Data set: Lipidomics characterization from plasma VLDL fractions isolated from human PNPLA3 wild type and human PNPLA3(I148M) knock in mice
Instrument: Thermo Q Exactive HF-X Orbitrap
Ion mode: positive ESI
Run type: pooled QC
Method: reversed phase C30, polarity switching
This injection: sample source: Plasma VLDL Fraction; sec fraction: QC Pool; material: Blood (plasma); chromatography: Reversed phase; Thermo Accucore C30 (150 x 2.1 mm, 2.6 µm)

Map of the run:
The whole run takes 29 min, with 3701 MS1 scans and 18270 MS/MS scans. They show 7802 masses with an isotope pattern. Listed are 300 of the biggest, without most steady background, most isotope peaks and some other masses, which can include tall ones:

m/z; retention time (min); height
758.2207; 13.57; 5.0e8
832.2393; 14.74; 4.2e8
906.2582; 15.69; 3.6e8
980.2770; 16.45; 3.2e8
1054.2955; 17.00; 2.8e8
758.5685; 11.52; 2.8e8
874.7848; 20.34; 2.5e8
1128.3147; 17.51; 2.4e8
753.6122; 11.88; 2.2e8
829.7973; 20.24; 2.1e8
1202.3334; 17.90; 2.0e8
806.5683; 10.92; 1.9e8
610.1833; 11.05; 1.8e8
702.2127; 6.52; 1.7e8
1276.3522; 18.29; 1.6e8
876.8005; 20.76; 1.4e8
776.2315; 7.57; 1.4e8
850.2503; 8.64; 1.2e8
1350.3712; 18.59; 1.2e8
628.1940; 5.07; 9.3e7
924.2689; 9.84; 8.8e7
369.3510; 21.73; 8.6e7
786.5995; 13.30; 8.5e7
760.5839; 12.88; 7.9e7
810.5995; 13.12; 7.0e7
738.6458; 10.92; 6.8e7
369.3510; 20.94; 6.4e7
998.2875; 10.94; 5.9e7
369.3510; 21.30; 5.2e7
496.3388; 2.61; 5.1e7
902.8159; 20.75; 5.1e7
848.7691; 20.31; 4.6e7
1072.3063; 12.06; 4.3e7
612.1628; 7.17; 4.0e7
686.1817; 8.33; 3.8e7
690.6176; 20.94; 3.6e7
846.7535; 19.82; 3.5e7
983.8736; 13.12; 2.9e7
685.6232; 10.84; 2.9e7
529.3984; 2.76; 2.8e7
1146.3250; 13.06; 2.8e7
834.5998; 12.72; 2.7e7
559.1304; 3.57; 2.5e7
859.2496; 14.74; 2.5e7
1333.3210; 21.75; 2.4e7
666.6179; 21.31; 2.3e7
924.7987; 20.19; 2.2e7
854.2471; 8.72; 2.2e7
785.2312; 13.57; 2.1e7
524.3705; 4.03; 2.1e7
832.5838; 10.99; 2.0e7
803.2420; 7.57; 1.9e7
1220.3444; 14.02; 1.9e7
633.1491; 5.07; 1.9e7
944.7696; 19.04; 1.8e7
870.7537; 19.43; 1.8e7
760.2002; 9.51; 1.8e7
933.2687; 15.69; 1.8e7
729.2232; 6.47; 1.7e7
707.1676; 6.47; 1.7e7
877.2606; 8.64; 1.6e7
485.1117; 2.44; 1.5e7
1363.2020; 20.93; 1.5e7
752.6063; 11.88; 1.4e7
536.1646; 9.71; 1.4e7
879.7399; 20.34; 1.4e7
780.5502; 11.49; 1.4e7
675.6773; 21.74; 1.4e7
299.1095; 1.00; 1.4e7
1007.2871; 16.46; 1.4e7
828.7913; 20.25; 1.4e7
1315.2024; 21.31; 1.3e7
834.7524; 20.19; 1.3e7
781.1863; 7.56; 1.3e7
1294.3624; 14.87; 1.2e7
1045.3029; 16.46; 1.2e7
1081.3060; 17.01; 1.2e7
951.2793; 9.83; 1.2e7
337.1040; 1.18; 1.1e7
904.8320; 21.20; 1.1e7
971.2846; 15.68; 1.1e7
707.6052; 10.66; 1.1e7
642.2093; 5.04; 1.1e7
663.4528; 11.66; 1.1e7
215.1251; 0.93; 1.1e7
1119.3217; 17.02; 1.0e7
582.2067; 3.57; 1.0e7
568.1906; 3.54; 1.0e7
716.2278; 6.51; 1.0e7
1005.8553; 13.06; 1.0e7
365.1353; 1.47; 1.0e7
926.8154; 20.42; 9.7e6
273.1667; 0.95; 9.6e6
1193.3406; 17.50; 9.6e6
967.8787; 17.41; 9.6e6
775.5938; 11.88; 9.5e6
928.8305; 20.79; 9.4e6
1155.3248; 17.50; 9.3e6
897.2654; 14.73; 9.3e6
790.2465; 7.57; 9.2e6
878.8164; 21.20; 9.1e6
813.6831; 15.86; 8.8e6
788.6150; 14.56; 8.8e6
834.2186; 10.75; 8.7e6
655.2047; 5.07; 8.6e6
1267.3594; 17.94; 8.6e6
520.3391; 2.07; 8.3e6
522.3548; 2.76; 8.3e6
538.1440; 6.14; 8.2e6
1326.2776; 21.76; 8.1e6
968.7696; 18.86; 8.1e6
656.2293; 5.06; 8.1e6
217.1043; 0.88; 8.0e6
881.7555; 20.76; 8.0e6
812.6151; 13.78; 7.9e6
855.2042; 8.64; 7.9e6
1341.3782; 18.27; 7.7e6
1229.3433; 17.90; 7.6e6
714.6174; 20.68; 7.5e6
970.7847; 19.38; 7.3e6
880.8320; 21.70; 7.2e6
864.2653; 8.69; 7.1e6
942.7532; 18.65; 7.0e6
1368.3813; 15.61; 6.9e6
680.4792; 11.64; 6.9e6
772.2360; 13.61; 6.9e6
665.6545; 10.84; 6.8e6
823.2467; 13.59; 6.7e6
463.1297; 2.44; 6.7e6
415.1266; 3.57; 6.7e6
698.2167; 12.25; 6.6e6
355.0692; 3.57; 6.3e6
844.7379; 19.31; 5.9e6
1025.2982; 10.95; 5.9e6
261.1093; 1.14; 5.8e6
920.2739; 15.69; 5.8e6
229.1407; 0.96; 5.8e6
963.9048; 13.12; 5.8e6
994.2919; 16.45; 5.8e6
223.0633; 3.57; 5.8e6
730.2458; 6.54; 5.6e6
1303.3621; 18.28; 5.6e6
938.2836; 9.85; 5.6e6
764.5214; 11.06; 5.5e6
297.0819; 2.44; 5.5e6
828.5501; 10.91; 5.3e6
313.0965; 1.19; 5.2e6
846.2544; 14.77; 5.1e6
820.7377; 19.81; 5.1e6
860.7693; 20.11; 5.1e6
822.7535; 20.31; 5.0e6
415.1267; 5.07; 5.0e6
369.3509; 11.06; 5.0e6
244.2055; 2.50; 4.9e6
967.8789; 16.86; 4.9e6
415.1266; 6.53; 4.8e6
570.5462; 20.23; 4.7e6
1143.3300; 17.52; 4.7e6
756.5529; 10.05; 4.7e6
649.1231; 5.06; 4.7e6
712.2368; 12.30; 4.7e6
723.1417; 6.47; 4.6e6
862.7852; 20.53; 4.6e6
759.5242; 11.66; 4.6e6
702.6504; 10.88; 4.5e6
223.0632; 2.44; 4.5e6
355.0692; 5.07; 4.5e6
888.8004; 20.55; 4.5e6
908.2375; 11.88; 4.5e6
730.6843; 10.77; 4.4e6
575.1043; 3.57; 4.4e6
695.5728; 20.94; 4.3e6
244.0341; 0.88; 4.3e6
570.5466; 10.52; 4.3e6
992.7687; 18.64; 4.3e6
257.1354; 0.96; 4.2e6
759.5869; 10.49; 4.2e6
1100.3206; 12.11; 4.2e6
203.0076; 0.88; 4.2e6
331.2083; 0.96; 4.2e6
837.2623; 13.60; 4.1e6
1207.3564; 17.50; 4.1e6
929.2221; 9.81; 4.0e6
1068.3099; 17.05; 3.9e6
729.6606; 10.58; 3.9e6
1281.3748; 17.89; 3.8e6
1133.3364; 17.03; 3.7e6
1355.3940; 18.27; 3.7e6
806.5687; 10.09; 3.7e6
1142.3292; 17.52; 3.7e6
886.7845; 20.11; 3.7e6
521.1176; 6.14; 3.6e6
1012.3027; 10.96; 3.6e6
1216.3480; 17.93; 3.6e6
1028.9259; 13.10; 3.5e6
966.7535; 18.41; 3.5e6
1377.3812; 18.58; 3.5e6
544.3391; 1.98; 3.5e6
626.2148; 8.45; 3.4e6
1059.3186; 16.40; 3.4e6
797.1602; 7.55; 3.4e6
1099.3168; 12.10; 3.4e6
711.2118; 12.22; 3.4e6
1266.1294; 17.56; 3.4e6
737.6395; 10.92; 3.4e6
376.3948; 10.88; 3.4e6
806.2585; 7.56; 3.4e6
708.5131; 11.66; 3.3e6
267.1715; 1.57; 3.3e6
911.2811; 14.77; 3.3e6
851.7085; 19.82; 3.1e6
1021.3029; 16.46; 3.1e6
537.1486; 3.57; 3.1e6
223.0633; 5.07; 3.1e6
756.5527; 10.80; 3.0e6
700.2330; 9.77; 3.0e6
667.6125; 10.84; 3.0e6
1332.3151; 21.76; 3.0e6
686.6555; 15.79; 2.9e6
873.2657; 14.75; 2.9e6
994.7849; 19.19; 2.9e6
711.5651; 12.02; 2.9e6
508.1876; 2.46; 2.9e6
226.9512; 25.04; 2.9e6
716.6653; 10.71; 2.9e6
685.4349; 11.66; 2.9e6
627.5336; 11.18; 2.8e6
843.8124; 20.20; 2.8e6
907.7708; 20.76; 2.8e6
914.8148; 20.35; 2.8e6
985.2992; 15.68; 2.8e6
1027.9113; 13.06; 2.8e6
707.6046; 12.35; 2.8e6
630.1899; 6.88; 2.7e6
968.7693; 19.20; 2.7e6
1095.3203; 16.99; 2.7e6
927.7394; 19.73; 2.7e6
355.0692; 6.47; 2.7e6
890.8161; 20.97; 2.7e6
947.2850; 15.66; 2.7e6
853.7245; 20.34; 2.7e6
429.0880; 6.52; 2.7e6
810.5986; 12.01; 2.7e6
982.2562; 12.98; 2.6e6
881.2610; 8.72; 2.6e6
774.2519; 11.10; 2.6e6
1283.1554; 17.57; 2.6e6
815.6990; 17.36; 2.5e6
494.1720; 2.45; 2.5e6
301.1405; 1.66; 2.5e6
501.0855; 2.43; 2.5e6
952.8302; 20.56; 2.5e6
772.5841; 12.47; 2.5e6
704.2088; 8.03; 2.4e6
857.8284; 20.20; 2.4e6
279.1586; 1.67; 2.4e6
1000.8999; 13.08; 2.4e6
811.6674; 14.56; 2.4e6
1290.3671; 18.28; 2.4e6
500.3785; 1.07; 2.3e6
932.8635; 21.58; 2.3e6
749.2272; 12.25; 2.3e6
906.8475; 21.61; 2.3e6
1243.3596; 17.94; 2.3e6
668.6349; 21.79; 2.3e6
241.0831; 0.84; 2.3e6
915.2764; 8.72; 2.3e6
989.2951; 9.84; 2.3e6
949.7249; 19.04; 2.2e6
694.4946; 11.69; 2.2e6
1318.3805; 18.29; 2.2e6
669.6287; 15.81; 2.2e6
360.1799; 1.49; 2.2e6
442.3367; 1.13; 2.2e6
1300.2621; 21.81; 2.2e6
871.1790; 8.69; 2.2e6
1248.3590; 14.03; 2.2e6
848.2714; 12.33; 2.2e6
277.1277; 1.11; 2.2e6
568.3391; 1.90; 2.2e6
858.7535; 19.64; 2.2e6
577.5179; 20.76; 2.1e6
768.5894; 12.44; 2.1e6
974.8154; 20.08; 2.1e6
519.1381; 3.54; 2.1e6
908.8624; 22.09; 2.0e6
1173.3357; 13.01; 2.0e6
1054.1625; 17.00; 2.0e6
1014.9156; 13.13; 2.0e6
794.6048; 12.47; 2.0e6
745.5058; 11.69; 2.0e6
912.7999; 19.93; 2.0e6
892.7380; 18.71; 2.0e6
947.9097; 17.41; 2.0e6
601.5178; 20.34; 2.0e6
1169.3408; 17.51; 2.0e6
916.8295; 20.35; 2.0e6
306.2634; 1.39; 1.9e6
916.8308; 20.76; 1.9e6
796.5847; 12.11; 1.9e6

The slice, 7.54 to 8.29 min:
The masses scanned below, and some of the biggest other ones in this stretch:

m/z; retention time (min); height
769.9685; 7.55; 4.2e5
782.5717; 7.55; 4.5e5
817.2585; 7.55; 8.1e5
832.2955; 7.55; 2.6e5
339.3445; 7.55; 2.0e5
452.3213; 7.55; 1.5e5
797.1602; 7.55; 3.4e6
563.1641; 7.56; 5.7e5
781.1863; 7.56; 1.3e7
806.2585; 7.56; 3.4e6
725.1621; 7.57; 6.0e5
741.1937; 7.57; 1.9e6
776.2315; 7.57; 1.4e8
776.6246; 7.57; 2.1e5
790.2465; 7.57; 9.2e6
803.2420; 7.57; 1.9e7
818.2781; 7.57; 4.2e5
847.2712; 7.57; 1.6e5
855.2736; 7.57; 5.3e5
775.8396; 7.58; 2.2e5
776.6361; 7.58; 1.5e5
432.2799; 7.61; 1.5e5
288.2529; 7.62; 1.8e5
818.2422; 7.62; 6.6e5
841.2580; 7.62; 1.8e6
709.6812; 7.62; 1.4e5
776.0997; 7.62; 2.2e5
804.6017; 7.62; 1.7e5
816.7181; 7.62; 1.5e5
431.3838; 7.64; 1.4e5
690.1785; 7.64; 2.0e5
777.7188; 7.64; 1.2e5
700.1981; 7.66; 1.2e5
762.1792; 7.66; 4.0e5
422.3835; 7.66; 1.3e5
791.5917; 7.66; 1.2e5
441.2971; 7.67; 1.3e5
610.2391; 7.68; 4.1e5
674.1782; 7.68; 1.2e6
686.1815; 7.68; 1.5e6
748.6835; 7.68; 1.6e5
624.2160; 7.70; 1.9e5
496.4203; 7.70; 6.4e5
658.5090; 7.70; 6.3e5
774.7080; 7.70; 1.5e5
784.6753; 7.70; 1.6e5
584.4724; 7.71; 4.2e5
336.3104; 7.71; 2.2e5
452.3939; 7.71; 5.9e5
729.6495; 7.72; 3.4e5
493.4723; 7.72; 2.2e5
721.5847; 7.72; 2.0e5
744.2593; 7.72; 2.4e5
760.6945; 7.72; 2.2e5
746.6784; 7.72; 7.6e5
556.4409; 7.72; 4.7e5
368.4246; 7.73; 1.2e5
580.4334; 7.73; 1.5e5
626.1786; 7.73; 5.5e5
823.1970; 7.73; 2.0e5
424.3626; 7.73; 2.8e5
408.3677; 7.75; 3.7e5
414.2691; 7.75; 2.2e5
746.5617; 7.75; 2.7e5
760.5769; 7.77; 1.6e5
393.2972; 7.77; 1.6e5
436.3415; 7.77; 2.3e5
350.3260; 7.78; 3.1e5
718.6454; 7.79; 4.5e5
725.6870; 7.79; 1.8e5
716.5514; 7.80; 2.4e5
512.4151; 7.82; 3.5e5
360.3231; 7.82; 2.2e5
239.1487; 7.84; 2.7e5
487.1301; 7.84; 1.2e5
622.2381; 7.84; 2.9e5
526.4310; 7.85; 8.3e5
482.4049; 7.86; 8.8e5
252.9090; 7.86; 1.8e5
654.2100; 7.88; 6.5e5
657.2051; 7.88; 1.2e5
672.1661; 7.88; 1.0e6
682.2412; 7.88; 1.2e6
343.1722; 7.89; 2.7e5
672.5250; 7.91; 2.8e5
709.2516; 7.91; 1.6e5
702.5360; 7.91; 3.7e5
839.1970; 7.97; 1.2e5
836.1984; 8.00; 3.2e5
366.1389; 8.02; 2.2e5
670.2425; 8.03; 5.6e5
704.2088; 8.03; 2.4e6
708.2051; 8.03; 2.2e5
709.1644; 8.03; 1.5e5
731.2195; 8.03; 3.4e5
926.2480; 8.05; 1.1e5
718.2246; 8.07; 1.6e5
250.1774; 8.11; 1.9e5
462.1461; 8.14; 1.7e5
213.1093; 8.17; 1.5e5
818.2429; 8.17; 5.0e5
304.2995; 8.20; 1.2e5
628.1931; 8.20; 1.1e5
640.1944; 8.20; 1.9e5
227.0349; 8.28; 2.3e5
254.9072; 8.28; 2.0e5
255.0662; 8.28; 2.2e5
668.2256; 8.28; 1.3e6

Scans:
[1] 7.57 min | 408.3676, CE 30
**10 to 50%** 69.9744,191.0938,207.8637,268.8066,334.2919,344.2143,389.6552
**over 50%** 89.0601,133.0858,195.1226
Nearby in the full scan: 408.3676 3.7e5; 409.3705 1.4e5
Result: Likely formula C22H46O5 ([M+NH4]+, ion C22H50NO5+). (p = 0.80). Likely class: Organooxygen compounds.
Ranked candidates for C22H46O5 [M+NH4]+:
0.15 2-[2-[2-(2-tetradecoxyethoxy)ethoxy]ethoxy]ethanol, CCCCCCCCCCCCCCOCCOCCOCCOCCO
0.03 CCCCCCCCCCCCC(C)OCCOCCOCCOCCO (in silico)
0.82 none of these
Peaks:
195.1226 C8H19O5+

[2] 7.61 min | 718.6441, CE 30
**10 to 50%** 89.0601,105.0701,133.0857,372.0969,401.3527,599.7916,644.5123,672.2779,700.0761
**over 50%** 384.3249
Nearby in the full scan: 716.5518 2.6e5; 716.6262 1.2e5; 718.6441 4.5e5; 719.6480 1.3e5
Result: Fragments with one fitting formula: 133.0857 C6H13O3+, 105.0701 C8H9+, 89.0601 C4H9O2+. Formula: undetermined. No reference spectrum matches.

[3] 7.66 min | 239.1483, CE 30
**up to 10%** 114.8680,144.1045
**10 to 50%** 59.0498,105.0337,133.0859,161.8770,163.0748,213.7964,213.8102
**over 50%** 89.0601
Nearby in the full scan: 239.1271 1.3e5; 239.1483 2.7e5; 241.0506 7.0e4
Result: Likely formula C10H22O6 ([M+H]+, ion C10H23O6+). (p = 0.96).
Peaks:
133.0859 C6H13O3+
105.0337 C7H5O+
89.0601 C4H9O2+
59.0498 C3H7O+

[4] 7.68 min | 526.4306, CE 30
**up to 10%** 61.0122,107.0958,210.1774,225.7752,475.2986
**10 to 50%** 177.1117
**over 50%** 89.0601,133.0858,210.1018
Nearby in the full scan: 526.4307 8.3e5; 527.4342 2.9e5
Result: Likely formula C27H56O8 ([M+NH4]+, ion C27H60NO8+). (p = 0.91).
Ranked candidates for C27H56O8 [M+NH4]+:
0.19 CCCCCCCCCCCCCOCCOCCOCCOCCOCCOCCOCCO
0.10 CCCCCCCCCCCC(C)OCCOCCOCCOCCOCCOCCOCCO (in silico)
0.71 none of these

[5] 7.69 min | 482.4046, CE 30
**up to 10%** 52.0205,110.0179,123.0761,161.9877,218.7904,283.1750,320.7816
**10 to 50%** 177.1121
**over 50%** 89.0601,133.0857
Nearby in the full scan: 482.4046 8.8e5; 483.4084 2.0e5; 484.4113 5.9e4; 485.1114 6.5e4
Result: Likely formula C25H52O7 ([M+NH4]+, ion C25H56NO7+). (p = 0.90).
Ranked candidates for C25H52O7 [M+NH4]+:
0.28 CCCCCCCCCCCCCOCCOCCOCCOCCOCCOCCO
0.06 CCCCCCCCCCCC(C)OCCOCCOCCOCCOCCOCCO (in silico)
0.66 none of these
Peaks:
283.1750 C12H27O7+

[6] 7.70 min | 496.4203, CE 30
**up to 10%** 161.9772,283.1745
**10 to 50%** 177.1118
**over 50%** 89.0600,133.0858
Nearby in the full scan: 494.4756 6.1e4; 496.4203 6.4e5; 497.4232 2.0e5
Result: Likely formula C26H54O7 ([M+NH4]+, ion C26H58NO7+). (p = 0.90).
Peaks:
283.1745 C12H27O7+

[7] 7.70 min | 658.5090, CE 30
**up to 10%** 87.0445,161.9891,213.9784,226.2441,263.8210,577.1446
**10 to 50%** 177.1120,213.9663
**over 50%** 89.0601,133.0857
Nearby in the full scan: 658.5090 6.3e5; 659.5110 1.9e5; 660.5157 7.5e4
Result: Likely formula C33H68O11 ([M+NH4]+, ion C33H72NO11+). (p = 0.76). Likely class: Organooxygen compounds.
Ranked candidates for C33H68O11 [M+NH4]+:
0.15 C13-Alcohol-10-ethoxylate, CCCCCCCCCCCCCOCCOCCOCCOCCOCCOCCOCCOCCOCCOCCO
0.15 CCCCCCCCCCCC(C)OCCOCCOCCOCCOCCOCCOCCOCCOCCOCCO
0.05 CC(C)CCCCCCCCCCOCCOCCOCCOCCOCCOCCOCCOCCOCCOCCO
0.65 none of these
Peaks:
177.1120 C8H17O4+
133.0857 C6H13O3+
89.0601 C4H9O2+
87.0445 C4H7O2+

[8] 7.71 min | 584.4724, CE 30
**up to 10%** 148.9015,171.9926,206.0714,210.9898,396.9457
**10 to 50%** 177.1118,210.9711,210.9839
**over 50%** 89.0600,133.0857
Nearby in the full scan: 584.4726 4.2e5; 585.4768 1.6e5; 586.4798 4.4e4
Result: Likely formula C30H62O9 ([M+NH4]+, ion C30H66NO9+). (p = 0.78).
Ranked candidates for C30H62O9 [M+NH4]+:
0.46 CCCCCCCCCCCCCCOCCOCCOCCOCCOCCOCCOCCOCCO
0.06 CCCCCCCOCCOCCOCCOCCOCCOCCOCCOCCOCCCCCCC
0.06 CCCCCCCCOCCOCCOCCOCCOCCOCCOCCOCCOCCCCCC
0.42 none of these
Peaks:
177.1118 C8H17O4+
133.0857 C6H13O3+
89.0600 C4H9O2+

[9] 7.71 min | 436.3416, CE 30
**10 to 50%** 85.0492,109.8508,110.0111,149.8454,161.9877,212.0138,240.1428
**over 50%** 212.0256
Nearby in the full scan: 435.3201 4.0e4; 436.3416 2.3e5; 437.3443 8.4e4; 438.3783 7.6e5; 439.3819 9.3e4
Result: Ion formula probably C26H46NO4+.

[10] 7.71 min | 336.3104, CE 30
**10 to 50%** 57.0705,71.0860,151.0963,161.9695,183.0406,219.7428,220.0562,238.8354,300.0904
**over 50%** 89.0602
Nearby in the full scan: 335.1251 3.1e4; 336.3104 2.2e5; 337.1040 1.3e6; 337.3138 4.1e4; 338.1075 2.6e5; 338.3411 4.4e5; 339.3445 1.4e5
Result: Likely Triethylene Glycol Monododecyl Ether, CCCCCCCCCCCCOCCOCCOCCO or a close isomer (C18H38O4, [M+NH4]+). (p = 0.71).
Peaks:
151.0963 C6H15O4+
71.0860 C5H11+
57.0705 C4H9+

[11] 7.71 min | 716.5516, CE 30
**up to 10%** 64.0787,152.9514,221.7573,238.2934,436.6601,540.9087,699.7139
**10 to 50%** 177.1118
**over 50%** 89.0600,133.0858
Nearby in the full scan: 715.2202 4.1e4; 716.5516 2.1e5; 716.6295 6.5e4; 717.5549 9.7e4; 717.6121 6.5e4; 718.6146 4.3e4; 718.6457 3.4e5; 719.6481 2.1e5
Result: Ion formula probably C36H78NO12+. This spectrum alone may not be enough to confirm it. (p = 0.65).
Ranked candidates for C36H74O12 [M+NH4]+:
0.25 CCCCCCCCCCCCCCOCCOCCOCCOCCOCCOCCOCCOCCOCCOCCOCCO
0.75 none of these
Peaks:
177.1118 C8H17O4+
133.0858 C6H13O3+
89.0600 C4H9O2+

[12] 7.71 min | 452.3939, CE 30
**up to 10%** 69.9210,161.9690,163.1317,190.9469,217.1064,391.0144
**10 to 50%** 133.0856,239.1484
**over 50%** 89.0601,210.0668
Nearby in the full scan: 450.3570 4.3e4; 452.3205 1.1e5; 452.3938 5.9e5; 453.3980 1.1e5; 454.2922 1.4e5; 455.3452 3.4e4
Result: Likely CCCCCCCCCCCCCCOCCOCCOCCOCCOCCO or a close isomer (C24H50O6, [M+NH4]+). (p = 0.70). Likely class: Organooxygen compounds. This scan alone may not settle the call.
Peaks:
239.1484 C10H23O6+

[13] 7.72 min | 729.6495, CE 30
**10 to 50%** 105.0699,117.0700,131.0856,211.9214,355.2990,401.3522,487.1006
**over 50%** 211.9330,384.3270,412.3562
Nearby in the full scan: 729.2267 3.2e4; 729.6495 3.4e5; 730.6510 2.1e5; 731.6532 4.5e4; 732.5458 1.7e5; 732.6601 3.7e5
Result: Fragments with one fitting formula: 131.0856 C10H11+, 117.0700 C9H9+, 105.0699 C8H9+. Formula: undetermined. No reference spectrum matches.

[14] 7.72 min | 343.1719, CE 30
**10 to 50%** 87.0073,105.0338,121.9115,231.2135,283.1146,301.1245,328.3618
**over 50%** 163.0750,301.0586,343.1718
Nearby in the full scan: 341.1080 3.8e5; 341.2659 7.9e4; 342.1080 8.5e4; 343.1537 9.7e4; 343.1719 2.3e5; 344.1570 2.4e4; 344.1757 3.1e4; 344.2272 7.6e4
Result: Mass differences fit C3H6 to 301.1245. Fragments with one fitting formula: 87.0073 C3H3O3+. Formula: undetermined. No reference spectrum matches.

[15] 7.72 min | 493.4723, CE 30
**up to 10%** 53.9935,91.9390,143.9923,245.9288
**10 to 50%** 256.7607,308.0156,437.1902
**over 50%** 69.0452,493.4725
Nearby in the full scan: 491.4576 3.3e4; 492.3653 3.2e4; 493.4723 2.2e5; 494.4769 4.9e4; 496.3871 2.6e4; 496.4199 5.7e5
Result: Fragments with one fitting formula: 69.0452 C3H5N2+. Candidate ion formulas, none certain: C31H61N2O2+, score 0.26. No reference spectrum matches.

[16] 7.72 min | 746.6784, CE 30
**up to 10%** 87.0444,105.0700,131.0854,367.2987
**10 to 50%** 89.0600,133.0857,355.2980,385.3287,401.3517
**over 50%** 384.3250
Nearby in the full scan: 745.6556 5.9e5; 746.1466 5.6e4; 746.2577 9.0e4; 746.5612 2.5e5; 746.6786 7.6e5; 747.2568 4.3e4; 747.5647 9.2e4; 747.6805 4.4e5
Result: Fragments with one fitting formula: 133.0857 C6H13O3+, 131.0854 C10H11+, 105.0700 C8H9+, 89.0600 C4H9O2+, 87.0444 C4H7O2+. Formula: undetermined. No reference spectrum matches.

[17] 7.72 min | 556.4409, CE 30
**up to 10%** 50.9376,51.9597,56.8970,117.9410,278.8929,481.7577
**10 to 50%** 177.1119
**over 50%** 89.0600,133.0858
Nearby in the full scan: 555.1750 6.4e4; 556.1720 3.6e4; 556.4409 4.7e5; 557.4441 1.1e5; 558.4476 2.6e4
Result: [M+NH4]+ of C28H58O9; a weak lead is Octaethylene glycol monododecyl ether, CCCCCCCCCCCCOCCOCCOCCOCCOCCOCCOCCOCCO or something close to it. (p = 0.52).
Ranked candidates for C28H58O9 [M+NH4]+:
0.44 Octaethylene glycol monododecyl ether, CCCCCCCCCCCCOCCOCCOCCOCCOCCOCCOCCOCCO
0.56 none of these
Peaks:
177.1119 C8H17O4+
133.0858 C6H13O3+
89.0600 C4H9O2+

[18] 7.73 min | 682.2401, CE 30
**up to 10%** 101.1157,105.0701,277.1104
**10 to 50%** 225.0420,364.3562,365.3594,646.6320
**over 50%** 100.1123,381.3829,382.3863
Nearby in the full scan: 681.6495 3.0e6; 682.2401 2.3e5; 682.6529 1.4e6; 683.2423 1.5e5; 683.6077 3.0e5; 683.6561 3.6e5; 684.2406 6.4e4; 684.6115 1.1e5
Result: Fragments with one fitting formula: 105.0701 C8H9+, 100.1123 C6H14N+. Formula: undetermined. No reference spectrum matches. The spectrum may be mixed.

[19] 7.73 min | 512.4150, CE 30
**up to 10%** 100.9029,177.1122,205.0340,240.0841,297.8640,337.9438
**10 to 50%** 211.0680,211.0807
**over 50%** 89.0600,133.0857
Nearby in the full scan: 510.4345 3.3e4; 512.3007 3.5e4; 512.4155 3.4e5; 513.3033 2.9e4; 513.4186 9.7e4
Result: [M+NH4]+ of C26H54O8; a weak lead is Dodecylheptaglycol, CCCCCCCCCCCCOCCOCCOCCOCCOCCOCCOCCO or something close to it. (p = 0.51). Likely class: Organooxygen compounds. This scan alone may not settle the call.
Peaks:
211.0807 C7H15O7+
177.1122 C8H17O4+
133.0857 C6H13O3+
89.0600 C4H9O2+

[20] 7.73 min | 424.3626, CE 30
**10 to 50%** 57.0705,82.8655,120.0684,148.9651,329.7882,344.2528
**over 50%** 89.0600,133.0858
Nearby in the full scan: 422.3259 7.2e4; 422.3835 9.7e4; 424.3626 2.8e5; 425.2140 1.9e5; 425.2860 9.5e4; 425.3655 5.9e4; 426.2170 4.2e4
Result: [M+NH4]+ of C22H46O6; a weak lead is Laureth-5, CCCCCCCCCCCCOCCOCCOCCOCCOCCO or something close to it. (p = 0.69).
Ranked candidates for C22H46O6 [M+NH4]+:
0.16 Laureth-5, CCCCCCCCCCCCOCCOCCOCCOCCOCCO
0.84 none of these
Peaks:
57.0705 C4H9+

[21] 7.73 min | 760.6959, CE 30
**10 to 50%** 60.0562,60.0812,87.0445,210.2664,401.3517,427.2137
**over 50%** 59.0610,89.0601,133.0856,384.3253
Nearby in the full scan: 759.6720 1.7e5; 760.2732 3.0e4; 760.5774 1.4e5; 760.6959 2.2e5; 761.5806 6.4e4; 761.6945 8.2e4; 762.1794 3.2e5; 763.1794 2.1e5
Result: Fragments with one fitting formula: 133.0856 C6H13O3+, 89.0601 C4H9O2+, 87.0445 C4H7O2+, 60.0812 C3H10N+. Formula: undetermined. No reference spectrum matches.

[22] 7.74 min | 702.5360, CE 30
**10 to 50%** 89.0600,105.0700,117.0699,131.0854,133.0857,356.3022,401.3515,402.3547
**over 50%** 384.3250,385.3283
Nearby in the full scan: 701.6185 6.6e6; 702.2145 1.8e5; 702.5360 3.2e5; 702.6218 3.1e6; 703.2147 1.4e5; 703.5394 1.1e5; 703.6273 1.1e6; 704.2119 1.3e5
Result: Ion formula probably C35H76NO12+. This spectrum alone may not be enough to confirm it. (p = 0.67) The spectrum may be mixed.
Ranked candidates for C35H72O12 [M+NH4]+:
0.38 CCCCCCCCCCCCCOCCOCCOCCOCCOCCOCCOCCOCCOCCOCCOCCO
0.62 none of these
Peaks:
133.0857 C6H13O3+
131.0854 C10H11+
117.0699 C9H9+
105.0700 C8H9+
89.0600 C4H9O2+

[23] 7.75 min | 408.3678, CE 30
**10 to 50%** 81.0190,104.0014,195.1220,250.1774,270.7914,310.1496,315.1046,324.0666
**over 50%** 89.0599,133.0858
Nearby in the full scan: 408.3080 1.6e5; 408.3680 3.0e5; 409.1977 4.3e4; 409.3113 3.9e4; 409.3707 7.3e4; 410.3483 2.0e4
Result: Likely formula C22H46O5 ([M+NH4]+, ion C22H50NO5+). (p = 0.79). Likely class: Organooxygen compounds. This scan alone may not settle the call.
Ranked candidates for C22H46O5 [M+NH4]+:
0.24 2-[2-[2-(2-tetradecoxyethoxy)ethoxy]ethoxy]ethanol, CCCCCCCCCCCCCCOCCOCCOCCOCCO
0.76 none of these
Peaks:
195.1220 C8H19O5+

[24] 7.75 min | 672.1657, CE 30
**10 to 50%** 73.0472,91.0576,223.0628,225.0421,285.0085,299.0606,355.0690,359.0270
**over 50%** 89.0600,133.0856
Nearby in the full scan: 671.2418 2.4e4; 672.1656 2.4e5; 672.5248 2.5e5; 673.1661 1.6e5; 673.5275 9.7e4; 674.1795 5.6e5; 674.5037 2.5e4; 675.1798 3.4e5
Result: Reads as siloxane background ion. (p = 0.95) The spectrum may be mixed.

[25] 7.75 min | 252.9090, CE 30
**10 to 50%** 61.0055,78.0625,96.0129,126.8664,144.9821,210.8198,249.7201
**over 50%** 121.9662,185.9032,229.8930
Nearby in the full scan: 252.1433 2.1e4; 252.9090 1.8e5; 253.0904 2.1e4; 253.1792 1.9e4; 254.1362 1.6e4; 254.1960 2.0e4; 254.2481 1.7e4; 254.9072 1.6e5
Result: Reads as inorganic or metal-containing ion. (p = 0.80)

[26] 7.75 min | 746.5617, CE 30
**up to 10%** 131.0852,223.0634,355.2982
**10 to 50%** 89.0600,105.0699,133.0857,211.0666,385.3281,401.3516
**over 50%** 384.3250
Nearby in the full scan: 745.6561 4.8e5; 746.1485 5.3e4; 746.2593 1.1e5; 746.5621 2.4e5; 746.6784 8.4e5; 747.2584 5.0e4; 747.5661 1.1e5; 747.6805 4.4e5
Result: Ion formula probably C37H80NO13+. This spectrum alone may not be enough to confirm it. (p = 0.72) The spectrum may be mixed.
Peaks:
133.0857 C6H13O3+
131.0852 C10H11+
105.0699 C8H9+
89.0600 C4H9O2+

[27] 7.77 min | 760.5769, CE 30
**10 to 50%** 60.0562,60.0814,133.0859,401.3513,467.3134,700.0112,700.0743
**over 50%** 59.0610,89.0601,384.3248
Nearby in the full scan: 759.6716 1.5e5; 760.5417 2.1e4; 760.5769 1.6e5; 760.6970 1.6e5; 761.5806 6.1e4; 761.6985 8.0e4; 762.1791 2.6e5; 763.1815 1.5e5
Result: Ion formula probably C38H82NO13+. (p = 0.64) The spectrum may be mixed.
Peaks:
133.0859 C6H13O3+
89.0601 C4H9O2+

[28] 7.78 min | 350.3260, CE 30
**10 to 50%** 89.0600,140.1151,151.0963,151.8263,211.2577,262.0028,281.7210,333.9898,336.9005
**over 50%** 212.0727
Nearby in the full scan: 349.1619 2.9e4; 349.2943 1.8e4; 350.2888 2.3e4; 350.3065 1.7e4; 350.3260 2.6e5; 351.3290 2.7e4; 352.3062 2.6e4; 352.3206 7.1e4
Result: Ion formula probably C19H44NO4+. This scan alone may not settle the call. Some main peaks are unassigned, so the spectrum may be mixed.

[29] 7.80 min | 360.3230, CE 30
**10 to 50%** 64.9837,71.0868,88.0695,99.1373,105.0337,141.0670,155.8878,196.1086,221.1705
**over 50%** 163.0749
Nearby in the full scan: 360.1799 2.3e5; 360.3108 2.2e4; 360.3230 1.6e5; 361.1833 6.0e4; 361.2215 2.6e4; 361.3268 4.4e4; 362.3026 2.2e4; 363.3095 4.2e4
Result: Ion formula C22H43NNaO+; adduct and structure open. This ion alone may not settle the call. Some main peaks are unassigned, so the spectrum may be mixed. The spectrum may be mixed.

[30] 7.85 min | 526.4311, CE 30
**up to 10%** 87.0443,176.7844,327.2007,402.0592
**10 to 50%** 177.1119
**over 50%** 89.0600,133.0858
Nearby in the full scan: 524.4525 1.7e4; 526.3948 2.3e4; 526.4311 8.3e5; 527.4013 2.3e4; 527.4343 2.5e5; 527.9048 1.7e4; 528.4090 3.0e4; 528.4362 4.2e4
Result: Likely formula C27H56O8 ([M+NH4]+, ion C27H60NO8+). (p = 0.97).
Ranked candidates for C27H56O8 [M+NH4]+:
0.19 CCCCCCCCCCCCCOCCOCCOCCOCCOCCOCCOCCO
0.10 CCCCCCCCCCCC(C)OCCOCCOCCOCCOCCOCCOCCO (in silico)
0.71 none of these
Peaks:
87.0443 C4H7O2+

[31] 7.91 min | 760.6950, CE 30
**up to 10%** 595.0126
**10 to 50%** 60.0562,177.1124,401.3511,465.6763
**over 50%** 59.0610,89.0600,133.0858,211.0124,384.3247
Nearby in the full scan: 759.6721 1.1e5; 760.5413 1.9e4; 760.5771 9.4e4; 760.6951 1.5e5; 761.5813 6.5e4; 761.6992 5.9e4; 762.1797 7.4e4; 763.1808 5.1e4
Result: Fragments with one fitting formula: 133.0858 C6H13O3+, 89.0600 C4H9O2+. Formula: undetermined. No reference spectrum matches.

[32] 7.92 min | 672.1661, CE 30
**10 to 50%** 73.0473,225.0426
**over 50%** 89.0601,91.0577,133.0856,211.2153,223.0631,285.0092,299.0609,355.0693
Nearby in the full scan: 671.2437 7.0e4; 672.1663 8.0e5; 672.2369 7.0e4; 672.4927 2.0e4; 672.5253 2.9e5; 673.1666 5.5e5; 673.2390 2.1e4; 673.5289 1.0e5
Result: Fragments with one fitting formula: 133.0856 C6H13O3+, 89.0601 C4H9O2+. Formula: undetermined. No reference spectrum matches.

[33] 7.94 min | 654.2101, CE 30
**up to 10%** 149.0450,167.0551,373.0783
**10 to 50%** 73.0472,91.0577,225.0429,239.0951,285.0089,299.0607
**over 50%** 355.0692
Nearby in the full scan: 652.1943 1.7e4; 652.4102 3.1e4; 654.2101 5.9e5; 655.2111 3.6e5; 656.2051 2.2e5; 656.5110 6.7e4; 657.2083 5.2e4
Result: Reads as siloxane background ion. (p = 0.95)

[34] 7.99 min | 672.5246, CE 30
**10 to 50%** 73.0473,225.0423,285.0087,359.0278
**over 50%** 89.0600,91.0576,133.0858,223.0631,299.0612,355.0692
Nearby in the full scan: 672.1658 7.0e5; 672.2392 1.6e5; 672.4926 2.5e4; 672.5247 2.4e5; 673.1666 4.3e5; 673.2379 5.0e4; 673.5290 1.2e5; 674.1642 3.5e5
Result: Fragments with one fitting formula: 133.0858 C6H13O3+, 89.0600 C4H9O2+. Formula: undetermined. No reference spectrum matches. The spectrum may be mixed.

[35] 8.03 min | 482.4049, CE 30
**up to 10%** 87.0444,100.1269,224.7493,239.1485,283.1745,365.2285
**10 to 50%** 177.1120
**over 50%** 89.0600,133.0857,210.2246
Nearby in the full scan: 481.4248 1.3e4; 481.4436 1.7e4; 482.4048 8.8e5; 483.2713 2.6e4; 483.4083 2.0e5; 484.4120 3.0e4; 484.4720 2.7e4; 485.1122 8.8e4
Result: Likely formula C25H52O7 ([M+NH4]+, ion C25H56NO7+). (p = 0.94).
Ranked candidates for C25H52O7 [M+NH4]+:
0.50 CCCCCCCCCCCCCOCCOCCOCCOCCOCCOCCO
0.50 none of these
Peaks:
283.1745 C12H27O7+
239.1485 C10H23O6+
87.0444 C4H7O2+

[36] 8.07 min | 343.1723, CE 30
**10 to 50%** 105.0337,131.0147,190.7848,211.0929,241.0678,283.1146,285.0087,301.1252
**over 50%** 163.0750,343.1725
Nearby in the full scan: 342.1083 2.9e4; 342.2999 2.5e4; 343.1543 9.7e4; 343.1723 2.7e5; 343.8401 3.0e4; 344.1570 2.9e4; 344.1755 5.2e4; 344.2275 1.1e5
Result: Mass differences fit C3H6 to 301.1252. Formula: undetermined. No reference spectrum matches.

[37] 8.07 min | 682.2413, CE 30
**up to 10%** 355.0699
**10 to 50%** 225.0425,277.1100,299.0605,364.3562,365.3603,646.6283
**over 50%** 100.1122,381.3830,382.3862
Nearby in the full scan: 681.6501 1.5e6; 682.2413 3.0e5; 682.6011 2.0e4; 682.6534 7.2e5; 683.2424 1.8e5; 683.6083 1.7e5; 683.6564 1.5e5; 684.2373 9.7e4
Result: Fragments with one fitting formula: 100.1122 C6H14N+. Formula: undetermined. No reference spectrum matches. The spectrum may be mixed.

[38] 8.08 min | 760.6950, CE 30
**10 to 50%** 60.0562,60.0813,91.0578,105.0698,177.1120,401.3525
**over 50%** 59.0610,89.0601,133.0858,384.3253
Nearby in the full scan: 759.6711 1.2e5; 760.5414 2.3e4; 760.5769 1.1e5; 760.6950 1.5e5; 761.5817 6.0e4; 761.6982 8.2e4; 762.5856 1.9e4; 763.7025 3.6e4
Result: Fragments with one fitting formula: 133.0858 C6H13O3+, 105.0698 C8H9+, 89.0601 C4H9O2+, 60.0813 C3H10N+. Formula: undetermined. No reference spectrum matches.

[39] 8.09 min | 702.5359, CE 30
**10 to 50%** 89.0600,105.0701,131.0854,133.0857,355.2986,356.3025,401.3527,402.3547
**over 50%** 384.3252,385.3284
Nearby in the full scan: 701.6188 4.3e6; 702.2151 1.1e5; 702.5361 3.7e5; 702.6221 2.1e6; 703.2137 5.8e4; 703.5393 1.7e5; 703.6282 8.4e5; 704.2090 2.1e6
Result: Ion formula probably C35H76NO12+. This spectrum alone may not be enough to confirm it. The spectrum may be mixed.

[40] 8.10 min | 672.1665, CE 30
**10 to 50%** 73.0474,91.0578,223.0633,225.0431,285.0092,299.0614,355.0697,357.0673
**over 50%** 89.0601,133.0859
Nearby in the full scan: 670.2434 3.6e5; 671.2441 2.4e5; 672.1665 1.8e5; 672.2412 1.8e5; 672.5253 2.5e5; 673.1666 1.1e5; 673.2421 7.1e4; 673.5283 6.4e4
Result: Reads as siloxane background ion. (p = 0.95) The spectrum may be mixed.

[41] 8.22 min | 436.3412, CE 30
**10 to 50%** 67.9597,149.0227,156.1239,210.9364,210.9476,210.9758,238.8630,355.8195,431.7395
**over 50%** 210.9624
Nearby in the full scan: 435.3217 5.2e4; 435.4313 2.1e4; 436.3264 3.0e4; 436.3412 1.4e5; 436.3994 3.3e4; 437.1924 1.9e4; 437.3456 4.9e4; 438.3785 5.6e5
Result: Ion formula probably C26H46NO4+. Some main peaks are unassigned, so the spectrum may be mixed.

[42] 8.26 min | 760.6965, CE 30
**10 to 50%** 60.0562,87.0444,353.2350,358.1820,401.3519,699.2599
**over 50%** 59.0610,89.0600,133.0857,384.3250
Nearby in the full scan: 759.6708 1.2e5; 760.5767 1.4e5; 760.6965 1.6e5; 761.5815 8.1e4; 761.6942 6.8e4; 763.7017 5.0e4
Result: Fragments with one fitting formula: 133.0857 C6H13O3+, 89.0600 C4H9O2+, 87.0444 C4H7O2+. Formula: undetermined. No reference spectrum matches.

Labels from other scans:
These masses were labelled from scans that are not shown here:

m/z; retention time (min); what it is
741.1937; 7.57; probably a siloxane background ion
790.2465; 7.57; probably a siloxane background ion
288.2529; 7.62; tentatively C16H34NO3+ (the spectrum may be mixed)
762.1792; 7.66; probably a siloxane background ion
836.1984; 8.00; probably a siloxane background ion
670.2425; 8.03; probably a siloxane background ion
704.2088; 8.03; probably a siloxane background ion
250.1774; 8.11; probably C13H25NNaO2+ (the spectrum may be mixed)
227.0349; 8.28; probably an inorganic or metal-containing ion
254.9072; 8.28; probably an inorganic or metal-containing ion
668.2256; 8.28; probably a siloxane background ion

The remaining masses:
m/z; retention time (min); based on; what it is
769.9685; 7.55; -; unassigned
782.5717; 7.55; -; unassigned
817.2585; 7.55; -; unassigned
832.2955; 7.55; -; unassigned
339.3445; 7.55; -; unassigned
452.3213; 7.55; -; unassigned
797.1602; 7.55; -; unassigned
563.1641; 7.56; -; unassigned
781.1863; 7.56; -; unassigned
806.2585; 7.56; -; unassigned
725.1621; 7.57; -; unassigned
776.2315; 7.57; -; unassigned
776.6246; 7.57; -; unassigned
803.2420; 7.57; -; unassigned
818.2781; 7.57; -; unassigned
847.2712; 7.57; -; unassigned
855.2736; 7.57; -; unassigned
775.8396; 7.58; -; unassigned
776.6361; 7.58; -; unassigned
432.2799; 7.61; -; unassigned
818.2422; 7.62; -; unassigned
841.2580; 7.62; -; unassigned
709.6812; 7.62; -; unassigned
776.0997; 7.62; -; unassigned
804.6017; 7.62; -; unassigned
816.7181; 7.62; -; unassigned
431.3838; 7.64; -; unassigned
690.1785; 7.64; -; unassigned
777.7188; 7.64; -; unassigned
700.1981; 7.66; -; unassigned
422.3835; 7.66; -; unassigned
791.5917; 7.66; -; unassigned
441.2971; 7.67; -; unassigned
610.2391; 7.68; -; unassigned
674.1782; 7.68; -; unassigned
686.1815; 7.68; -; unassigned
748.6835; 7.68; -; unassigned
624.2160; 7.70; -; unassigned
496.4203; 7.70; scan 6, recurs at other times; probably C26H54O7 [M+NH4]+ (perhaps background, or a peak's tail)
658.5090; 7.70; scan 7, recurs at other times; probably C33H68O11 [M+NH4]+ (perhaps background, or a peak's tail)
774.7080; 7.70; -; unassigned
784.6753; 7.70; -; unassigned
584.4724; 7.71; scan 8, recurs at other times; probably C30H62O9 [M+NH4]+ (perhaps background, or a peak's tail)
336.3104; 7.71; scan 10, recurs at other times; likely Triethylene Glycol Monododecyl Ether or an isomer, C18H38O4 [M+NH4]+, usually a lab contaminant (perhaps background, or a peak's tail)
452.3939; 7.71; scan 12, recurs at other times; likely CCCCCCCCCCCCCCOCCOCCOCCOCCOCCO or an isomer, C24H50O6 [M+NH4]+, usually a lab contaminant (perhaps background, or a peak's tail)
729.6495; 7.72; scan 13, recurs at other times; unassigned (perhaps background, or a peak's tail)
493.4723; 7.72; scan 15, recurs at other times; unassigned (perhaps background, or a peak's tail)
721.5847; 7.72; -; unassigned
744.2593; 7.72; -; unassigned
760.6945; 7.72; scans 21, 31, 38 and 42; unassigned
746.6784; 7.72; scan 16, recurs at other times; unassigned (perhaps background, or a peak's tail)
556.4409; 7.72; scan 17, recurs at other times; tentatively Octaethylene glycol monododecyl ether or an isomer, C28H58O9 [M+NH4]+, usually a lab contaminant (perhaps background, or a peak's tail)
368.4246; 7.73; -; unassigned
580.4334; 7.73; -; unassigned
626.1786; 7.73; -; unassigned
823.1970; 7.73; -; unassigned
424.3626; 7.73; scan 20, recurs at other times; tentatively Laureth-5 or an isomer, C22H46O6 [M+NH4]+, usually a lab contaminant (perhaps background, or a peak's tail)
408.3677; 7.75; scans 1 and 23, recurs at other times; probably C22H46O5 [M+NH4]+ (perhaps background, or a peak's tail)
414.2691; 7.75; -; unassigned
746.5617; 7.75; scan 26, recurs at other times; tentatively C37H80NO13+ (the spectrum may be mixed) (perhaps background, or a peak's tail)
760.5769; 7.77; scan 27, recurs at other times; tentatively C38H82NO13+ (the spectrum may be mixed) (perhaps background, or a peak's tail)
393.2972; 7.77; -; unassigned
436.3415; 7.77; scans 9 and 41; tentatively C26H46NO4+
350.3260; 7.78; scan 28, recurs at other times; tentatively C19H44NO4+ (the spectrum may be mixed) (perhaps background, or a peak's tail)
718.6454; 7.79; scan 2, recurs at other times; unassigned (perhaps background, or a peak's tail)
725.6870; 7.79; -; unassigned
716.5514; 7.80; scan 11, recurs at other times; tentatively C36H78NO12+ (perhaps background, or a peak's tail)
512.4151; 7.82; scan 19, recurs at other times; tentatively Dodecylheptaglycol or an isomer, C26H54O8 [M+NH4]+, usually a lab contaminant (perhaps background, or a peak's tail)
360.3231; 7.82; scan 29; probably C22H43NNaO+ (the spectrum may be mixed)
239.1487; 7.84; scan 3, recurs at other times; probably C10H22O6 [M+H]+ (perhaps background, or a peak's tail)
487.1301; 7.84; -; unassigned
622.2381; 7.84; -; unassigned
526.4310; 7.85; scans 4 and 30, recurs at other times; probably C27H56O8 [M+NH4]+ (perhaps background, or a peak's tail)
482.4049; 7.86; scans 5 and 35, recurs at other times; probably C25H52O7 [M+NH4]+ (perhaps background, or a peak's tail)
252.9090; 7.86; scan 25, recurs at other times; probably an inorganic or metal-containing ion (perhaps background, or a peak's tail)
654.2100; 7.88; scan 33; probably a siloxane background ion
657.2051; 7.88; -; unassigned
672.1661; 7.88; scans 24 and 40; probably a siloxane background ion
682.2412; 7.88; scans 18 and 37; unassigned
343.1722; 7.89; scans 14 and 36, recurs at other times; unassigned (perhaps background, or a peak's tail)
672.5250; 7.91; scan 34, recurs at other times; unassigned (perhaps background, or a peak's tail)
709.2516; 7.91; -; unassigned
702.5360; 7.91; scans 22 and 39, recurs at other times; tentatively C35H76NO12+ (the spectrum may be mixed) (perhaps background, or a peak's tail)
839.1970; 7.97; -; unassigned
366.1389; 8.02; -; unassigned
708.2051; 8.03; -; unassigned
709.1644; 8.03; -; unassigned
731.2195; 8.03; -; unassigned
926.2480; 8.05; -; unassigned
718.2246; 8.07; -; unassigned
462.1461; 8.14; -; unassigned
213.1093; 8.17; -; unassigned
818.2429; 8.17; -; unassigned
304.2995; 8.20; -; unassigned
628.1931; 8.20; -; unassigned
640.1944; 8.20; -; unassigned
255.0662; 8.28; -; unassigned